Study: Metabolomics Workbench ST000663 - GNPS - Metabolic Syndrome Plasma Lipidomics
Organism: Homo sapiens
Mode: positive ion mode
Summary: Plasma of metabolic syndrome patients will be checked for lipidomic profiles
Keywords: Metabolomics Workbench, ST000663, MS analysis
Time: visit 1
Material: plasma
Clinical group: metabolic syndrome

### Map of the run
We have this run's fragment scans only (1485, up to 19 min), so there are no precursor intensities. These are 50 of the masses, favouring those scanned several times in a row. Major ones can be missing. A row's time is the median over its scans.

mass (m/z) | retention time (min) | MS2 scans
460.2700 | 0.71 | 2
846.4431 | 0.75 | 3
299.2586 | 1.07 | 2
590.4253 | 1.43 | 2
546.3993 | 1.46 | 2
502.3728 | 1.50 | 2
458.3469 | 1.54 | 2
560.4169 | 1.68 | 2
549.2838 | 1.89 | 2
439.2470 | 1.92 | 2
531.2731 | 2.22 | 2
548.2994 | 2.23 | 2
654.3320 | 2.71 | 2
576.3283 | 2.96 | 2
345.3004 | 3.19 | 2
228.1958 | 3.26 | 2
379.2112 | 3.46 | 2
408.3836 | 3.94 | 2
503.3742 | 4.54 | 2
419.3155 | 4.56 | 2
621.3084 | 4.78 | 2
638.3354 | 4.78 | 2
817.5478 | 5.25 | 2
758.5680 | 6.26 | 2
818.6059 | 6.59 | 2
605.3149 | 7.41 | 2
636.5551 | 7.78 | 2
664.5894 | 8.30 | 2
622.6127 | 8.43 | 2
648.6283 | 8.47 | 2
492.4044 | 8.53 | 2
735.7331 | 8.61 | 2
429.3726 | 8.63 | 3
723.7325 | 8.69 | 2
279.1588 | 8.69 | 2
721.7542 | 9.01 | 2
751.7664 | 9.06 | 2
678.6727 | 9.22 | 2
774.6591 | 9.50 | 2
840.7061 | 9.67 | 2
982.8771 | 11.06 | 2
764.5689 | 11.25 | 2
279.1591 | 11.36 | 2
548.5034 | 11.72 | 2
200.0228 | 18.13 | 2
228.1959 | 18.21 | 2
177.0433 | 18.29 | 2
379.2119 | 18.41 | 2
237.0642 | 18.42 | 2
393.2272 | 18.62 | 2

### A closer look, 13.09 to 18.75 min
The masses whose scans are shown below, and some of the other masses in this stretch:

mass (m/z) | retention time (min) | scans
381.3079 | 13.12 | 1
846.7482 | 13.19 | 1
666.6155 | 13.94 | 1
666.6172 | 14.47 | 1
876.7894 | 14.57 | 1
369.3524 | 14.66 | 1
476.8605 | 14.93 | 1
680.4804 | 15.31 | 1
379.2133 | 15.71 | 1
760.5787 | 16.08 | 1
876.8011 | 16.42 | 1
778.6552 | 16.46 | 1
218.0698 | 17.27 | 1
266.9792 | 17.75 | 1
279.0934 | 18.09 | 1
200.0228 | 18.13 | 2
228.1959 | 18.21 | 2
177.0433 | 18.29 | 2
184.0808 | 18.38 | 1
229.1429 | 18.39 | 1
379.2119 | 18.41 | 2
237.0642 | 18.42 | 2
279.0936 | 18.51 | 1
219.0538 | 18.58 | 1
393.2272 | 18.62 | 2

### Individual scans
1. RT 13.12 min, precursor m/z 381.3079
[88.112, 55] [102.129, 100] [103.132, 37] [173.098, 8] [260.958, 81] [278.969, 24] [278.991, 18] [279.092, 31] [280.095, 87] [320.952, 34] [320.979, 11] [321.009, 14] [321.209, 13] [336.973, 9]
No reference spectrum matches. Formula: undetermined. By mass alone: 102.129 C6H16N+, 88.112 C5H14N+.

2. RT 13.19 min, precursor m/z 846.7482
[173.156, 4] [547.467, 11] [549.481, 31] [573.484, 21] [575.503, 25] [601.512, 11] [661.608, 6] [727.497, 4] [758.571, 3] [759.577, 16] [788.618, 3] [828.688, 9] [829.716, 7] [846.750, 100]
Ion formula probably C53H100NO6+. This scan alone may not settle the call.

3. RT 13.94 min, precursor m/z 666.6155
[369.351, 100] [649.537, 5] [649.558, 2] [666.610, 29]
[M+NH4]+ of CE 18:2, C45H76O2 (rule-based lipid annotation).
Peak assignments: m/z 369.351 C27H45+

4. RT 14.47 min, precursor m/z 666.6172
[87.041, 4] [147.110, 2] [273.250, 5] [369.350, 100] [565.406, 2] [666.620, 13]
CE 18:2, C45H76O2, [M+NH4]+; cholesteryl ester by its class-specific fragments.
Peak assignments: m/z 369.350 C27H45+; m/z 666.620 C45H80NO2+ (precursor)

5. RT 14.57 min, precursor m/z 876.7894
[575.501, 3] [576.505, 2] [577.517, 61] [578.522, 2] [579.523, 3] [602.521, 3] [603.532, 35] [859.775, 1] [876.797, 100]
Ion formula probably C55H104NO6+.

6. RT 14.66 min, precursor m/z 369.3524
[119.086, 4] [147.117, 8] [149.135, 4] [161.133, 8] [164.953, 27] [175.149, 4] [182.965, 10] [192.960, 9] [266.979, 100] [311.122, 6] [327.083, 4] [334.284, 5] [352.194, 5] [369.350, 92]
Ion formula probably C27H45+. This spectrum alone may not be enough to confirm it.

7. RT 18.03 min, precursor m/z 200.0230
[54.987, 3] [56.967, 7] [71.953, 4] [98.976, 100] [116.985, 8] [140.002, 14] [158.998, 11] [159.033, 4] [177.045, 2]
Probably not a sample metabolite as such: calcium adduct ion, CaC6H10NO4+. Confidence 0.80.

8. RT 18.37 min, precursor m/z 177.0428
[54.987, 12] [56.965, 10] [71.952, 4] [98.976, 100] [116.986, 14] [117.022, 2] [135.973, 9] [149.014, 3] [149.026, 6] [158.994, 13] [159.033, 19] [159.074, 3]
Likely metal adduct ion. Confidence 0.84.

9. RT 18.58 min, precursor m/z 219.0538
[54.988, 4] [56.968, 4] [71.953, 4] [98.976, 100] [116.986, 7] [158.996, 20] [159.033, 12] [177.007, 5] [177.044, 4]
Likely metal adduct ion. Confidence 0.60.

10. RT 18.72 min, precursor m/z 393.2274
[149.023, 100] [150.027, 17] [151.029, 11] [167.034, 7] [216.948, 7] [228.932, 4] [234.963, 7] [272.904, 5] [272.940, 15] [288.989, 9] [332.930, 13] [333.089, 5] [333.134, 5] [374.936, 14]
Likely formula C22H32O6 ([M+H]+, ion C22H33O6+). Confidence 0.88.
Peak assignments: m/z 149.023 C8H5O3+; m/z 167.034 C8H7O4+

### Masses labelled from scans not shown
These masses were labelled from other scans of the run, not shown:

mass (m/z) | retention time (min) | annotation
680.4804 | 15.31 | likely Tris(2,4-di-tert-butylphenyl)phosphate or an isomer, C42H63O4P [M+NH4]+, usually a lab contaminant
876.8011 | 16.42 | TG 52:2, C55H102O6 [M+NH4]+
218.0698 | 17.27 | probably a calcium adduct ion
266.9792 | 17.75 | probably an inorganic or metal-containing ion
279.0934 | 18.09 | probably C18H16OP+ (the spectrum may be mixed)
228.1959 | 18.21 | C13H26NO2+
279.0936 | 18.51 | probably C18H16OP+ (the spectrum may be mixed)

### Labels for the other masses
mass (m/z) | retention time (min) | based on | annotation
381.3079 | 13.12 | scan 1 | unassigned
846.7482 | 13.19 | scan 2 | tentatively C53H100NO6+
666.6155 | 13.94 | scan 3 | CE 18:2, C45H76O2 [M+NH4]+
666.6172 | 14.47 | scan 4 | CE 18:2, C45H76O2 [M+NH4]+
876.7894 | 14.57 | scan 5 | perhaps an isotope peak of C55H104NO6+
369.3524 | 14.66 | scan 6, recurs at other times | tentatively C27H45+ (perhaps background, or a peak's tail)
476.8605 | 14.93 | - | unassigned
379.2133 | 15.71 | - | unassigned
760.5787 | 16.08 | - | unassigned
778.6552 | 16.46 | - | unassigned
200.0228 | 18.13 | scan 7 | probably a calcium adduct ion
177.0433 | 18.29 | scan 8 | probably a metal adduct ion
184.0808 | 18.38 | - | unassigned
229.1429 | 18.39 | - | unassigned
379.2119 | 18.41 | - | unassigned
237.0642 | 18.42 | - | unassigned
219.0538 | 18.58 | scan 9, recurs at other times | probably a metal adduct ion (perhaps background, or a peak's tail)
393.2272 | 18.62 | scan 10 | probably C22H32O6 [M+H]+